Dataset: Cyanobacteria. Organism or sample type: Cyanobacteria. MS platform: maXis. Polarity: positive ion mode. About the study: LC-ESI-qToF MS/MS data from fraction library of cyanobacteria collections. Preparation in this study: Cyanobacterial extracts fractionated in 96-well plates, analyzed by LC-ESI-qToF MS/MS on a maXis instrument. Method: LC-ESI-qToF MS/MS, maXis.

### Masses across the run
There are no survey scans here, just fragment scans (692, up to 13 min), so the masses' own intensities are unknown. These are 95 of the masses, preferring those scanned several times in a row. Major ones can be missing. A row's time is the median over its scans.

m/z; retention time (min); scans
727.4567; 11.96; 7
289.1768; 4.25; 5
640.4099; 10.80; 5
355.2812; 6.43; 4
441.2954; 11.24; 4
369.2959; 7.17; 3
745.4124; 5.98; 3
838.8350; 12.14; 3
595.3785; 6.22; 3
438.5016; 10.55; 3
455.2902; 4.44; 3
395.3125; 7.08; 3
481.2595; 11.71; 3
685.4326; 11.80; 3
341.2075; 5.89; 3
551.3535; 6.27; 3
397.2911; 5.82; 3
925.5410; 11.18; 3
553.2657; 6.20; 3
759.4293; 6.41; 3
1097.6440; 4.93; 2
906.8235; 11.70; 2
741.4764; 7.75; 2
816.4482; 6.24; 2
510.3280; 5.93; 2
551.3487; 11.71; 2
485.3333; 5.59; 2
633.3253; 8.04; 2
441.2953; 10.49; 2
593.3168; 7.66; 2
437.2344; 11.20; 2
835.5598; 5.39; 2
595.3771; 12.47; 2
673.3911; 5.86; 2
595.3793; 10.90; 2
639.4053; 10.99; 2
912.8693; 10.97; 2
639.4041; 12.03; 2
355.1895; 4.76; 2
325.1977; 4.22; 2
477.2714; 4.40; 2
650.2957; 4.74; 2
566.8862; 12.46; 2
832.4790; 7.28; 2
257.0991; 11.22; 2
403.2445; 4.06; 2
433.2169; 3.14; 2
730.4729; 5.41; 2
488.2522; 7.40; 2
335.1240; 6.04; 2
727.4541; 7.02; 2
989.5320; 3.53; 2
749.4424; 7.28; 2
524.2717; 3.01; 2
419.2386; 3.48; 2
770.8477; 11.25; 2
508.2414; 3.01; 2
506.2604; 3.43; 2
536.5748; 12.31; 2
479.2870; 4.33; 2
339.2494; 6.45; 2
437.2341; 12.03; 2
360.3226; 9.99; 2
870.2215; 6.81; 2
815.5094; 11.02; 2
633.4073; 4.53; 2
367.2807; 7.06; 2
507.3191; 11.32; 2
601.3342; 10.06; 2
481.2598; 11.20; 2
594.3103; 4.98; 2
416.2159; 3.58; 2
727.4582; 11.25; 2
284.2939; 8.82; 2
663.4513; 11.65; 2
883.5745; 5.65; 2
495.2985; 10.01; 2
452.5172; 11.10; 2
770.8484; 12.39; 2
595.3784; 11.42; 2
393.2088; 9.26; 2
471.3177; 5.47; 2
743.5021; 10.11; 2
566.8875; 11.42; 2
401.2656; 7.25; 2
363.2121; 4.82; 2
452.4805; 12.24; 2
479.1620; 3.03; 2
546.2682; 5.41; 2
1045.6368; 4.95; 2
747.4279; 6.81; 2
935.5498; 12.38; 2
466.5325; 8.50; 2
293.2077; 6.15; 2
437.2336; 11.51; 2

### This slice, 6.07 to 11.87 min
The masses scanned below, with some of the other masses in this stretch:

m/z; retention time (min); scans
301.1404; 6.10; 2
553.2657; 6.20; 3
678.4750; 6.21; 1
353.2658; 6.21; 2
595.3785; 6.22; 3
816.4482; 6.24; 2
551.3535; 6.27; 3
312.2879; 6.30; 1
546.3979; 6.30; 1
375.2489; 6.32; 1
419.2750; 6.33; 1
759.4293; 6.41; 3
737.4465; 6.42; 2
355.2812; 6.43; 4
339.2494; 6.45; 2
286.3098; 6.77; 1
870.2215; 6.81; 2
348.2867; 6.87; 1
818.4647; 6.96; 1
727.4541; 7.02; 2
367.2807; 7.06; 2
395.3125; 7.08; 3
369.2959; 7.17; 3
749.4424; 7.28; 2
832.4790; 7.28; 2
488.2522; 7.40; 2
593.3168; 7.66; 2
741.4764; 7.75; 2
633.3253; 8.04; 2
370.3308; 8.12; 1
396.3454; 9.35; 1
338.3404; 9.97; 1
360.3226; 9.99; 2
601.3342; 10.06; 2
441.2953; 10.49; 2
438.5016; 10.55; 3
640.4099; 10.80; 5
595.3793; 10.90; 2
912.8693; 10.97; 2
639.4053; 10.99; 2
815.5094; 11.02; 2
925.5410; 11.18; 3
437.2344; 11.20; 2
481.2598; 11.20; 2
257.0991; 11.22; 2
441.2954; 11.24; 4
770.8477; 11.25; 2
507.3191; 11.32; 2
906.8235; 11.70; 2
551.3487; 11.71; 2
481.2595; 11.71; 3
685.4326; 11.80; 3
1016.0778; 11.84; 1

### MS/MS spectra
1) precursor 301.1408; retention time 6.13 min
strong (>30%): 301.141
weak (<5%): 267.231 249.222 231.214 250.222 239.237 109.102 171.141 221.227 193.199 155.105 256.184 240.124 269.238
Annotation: Tentative composition C16H22NaO4+. This ion alone may not settle the call.

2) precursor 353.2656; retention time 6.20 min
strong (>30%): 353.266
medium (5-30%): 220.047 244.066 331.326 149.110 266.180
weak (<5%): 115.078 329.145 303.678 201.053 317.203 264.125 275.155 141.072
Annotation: Tentative composition C21H37O4+. This scan alone may not settle the call.

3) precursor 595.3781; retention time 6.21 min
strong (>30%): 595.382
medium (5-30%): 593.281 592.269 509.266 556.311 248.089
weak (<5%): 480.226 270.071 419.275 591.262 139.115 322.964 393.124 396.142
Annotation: Tentative composition C31H56NaO9+. This ion alone may not settle the call.

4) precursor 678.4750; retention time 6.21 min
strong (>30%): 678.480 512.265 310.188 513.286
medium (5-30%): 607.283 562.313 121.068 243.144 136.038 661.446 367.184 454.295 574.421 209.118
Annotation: Tentative composition C35H68NO11+. This scan alone may not settle the call.

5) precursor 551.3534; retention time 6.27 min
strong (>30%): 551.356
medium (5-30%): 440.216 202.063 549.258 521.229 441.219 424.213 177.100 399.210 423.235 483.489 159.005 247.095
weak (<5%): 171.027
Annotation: Tentative composition C29H52NaO8+. This ion alone may not settle the call.

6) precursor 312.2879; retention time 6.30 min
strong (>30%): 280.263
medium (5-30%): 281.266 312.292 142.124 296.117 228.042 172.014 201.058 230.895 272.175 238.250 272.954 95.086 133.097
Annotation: Tentative composition C19H38NO2+.
Peak formulas, by exact mass: 312.292 C19H38NO2+ (precursor); 280.263 C18H34NO+; 142.124 C8H16NO+; 95.086 C7H11+

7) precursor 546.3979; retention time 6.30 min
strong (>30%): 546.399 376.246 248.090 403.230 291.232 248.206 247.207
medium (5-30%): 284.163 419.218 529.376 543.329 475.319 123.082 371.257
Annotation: Tentative composition C29H56NO8+. This scan alone may not settle the call.
Peak formulas, by exact mass: 546.399 C29H56NO8+ (precursor); 529.376 C29H53O8+; 403.230 C20H35O8+; 291.232 C19H31O2+; 284.163 C18H22NO2+; 248.090 C13H14NO4+; 247.207 C17H27O+; 123.082 C8H11O+

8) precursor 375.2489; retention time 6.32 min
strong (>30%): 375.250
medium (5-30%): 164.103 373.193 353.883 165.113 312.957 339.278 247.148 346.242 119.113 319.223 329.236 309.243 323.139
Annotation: Tentative composition C21H36NaO4+. This ion alone may not settle the call.

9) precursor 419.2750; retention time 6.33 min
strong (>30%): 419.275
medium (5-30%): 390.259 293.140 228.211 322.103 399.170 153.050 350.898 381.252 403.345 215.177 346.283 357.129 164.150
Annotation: Tentative composition C23H40NaO5+. This ion alone may not settle the call.

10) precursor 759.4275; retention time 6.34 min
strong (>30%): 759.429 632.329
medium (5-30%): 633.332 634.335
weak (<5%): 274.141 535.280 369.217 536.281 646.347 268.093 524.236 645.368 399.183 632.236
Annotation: Ion C41H60N4NaO8+, likely [M+Na]+ of C41H60N4O8; structure open. Class: Peptidomimetics.

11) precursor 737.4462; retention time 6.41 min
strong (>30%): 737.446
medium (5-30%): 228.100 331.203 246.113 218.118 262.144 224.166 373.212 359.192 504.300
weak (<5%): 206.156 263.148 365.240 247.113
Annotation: Elutes with scan 10, and together they fit one molecule, C41H60N4O8, as [M+Na]+ there and [M+H]+ here. So this ion is probably C41H61N4O8+.
Peak formulas, by exact mass: 737.446 C41H61N4O8+ (precursor); 504.300 C28H42NO7+; 359.192 C15H27N4O6+; 262.144 C15H20NO3+; 247.113 C18H15O+; 246.113 C14H16NO3+; 224.166 C13H22NO2+; 218.118 C13H16NO2+; 206.156 C13H20NO+

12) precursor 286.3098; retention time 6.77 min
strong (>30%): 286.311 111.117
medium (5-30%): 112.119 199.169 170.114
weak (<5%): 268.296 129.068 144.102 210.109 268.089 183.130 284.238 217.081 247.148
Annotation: Tentative composition C18H40NO+. This scan alone may not settle the call.
Peak formulas, by exact mass: 286.311 C18H40NO+ (precursor); 111.117 C8H15+

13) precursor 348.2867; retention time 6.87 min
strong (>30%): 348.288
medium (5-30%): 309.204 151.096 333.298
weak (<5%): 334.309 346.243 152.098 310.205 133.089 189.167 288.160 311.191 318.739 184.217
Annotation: Tentative composition C22H38NO2+. This scan alone may not settle the call.

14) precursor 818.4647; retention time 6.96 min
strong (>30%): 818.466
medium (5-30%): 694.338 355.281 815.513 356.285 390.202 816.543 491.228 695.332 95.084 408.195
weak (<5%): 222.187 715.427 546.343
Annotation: Tentative composition C43H65N5NaO9+. This ion alone may not settle the call.
Peak formulas, by exact mass: 818.466 C43H65N5NaO9+ (precursor); 356.285 C17H39N3NaO3+; 222.187 C14H24NO+

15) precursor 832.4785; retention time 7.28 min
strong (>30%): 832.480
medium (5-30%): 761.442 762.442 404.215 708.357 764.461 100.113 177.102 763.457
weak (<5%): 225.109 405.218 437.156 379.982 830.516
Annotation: Tentative composition C44H67N5NaO9+. This scan alone may not settle the call.
Chance of each structure for C44H67N5O9 [M+Na]+: Pitipeptolide B, C=CCCCC1OC(=O)CNC(=O)C(C(C)CC)NC(=O)C2CCCN2C(=O)C(C(C)CC)OC(=O)C(Cc2ccccc2)N(C)C(=O)C(C(C)C)NC(=O)C1(C)C 0.24; other 0.76
Peak formulas, by exact mass: 832.480 C44H67N5NaO9+ (precursor); 177.102 C10H13N2O+; 100.113 C6H14N+

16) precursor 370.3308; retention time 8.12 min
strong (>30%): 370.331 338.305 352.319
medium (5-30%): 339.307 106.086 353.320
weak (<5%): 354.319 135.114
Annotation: Ion C22H44NO3+, likely [M+H]+ of C22H43NO3; structure open.
Peak formulas, by exact mass: 370.331 C22H44NO3+ (precursor); 352.319 C22H42NO2+; 338.305 C21H40NO2+; 106.086 C4H12NO2+

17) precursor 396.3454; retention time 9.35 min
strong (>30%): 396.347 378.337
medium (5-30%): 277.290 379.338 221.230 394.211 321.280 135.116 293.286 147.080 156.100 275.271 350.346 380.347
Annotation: Tentative composition C24H46NO3+.
Peak formulas, by exact mass: 396.347 C24H46NO3+ (precursor); 378.337 C24H44NO2+; 321.280 C21H37O2+; 293.286 C20H37O+; 277.290 C20H37+; 275.271 C20H35+; 147.080 C10H11O+; 135.116 C10H15+

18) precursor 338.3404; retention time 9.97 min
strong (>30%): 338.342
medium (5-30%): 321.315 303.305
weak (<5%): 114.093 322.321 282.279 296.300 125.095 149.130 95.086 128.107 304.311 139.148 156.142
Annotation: Lipid FA 22:1 amide (C22H43NO, [M+H]+); chains and positions are not fixed.
Peak formulas, by exact mass: 338.342 C22H44NO+ (precursor); 321.315 C22H41O+; 303.305 C22H39+; 282.279 C18H36NO+; 139.148 C10H19+; 128.107 C7H14NO+; 125.095 C8H13O+; 114.093 C6H12NO+; 95.086 C7H11+

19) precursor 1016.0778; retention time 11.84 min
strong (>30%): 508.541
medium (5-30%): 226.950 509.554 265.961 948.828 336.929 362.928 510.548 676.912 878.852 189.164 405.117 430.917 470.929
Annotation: Tentative composition C68H139N2O2+. This ion alone may not settle the call.

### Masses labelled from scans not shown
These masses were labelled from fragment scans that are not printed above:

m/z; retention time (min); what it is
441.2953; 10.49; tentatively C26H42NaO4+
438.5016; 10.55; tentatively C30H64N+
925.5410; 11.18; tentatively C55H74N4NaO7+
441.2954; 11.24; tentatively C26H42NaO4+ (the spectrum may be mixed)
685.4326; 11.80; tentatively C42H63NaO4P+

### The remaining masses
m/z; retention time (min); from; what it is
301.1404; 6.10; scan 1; tentatively C16H22NaO4+
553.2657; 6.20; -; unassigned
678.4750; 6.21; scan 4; tentatively C35H68NO11+
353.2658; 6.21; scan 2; tentatively C21H37O4+
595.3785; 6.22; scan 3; tentatively C31H56NaO9+
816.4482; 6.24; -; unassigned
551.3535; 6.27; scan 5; tentatively C29H52NaO8+
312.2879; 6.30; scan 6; tentatively C19H38NO2+
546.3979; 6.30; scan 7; tentatively C29H56NO8+
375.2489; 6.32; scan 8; tentatively C21H36NaO4+
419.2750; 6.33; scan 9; tentatively C23H40NaO5+
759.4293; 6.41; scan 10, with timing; probably [M+Na]+ of the molecule that gives 737.4465 (C41H60N4O8)
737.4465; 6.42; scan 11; probably C41H60N4O8 [M+H]+
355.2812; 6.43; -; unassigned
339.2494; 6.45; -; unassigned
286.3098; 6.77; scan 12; tentatively C18H40NO+
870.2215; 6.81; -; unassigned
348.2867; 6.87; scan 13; tentatively C22H38NO2+
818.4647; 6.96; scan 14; tentatively C43H65N5NaO9+
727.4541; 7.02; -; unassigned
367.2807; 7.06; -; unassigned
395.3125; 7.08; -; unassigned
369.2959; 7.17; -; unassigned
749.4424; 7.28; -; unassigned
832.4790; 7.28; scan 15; tentatively C44H67N5NaO9+
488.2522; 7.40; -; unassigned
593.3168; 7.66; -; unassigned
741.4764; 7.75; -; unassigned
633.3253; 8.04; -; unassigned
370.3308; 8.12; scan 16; probably C22H43NO3 [M+H]+
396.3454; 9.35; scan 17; tentatively C24H46NO3+
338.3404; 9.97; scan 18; FA 22:1 amide, C22H43NO [M+H]+, usually a lab contaminant
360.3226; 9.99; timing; probably [M+Na]+ of the molecule that gives 338.3404 (FA 22:1 amide), usually a lab contaminant
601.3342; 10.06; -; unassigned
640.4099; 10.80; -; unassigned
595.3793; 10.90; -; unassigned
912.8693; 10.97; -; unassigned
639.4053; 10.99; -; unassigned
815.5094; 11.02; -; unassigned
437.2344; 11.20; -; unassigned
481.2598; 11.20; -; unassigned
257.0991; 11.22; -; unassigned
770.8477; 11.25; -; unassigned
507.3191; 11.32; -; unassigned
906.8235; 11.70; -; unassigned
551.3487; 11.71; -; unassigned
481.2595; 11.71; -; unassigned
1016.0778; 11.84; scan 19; tentatively C68H139N2O2+

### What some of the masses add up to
- At 6.42 min, 2 masses probably come from one molecule, C41H60N4O8: 737.4465 [M+H]+ and 759.4293 [M+Na]+.
- At 9.97 min, 2 masses probably come from one molecule, FA 22:1 amide (C22H43NO), usually a lab contaminant: 338.3404 [M+H]+ and 360.3226 [M+Na]+.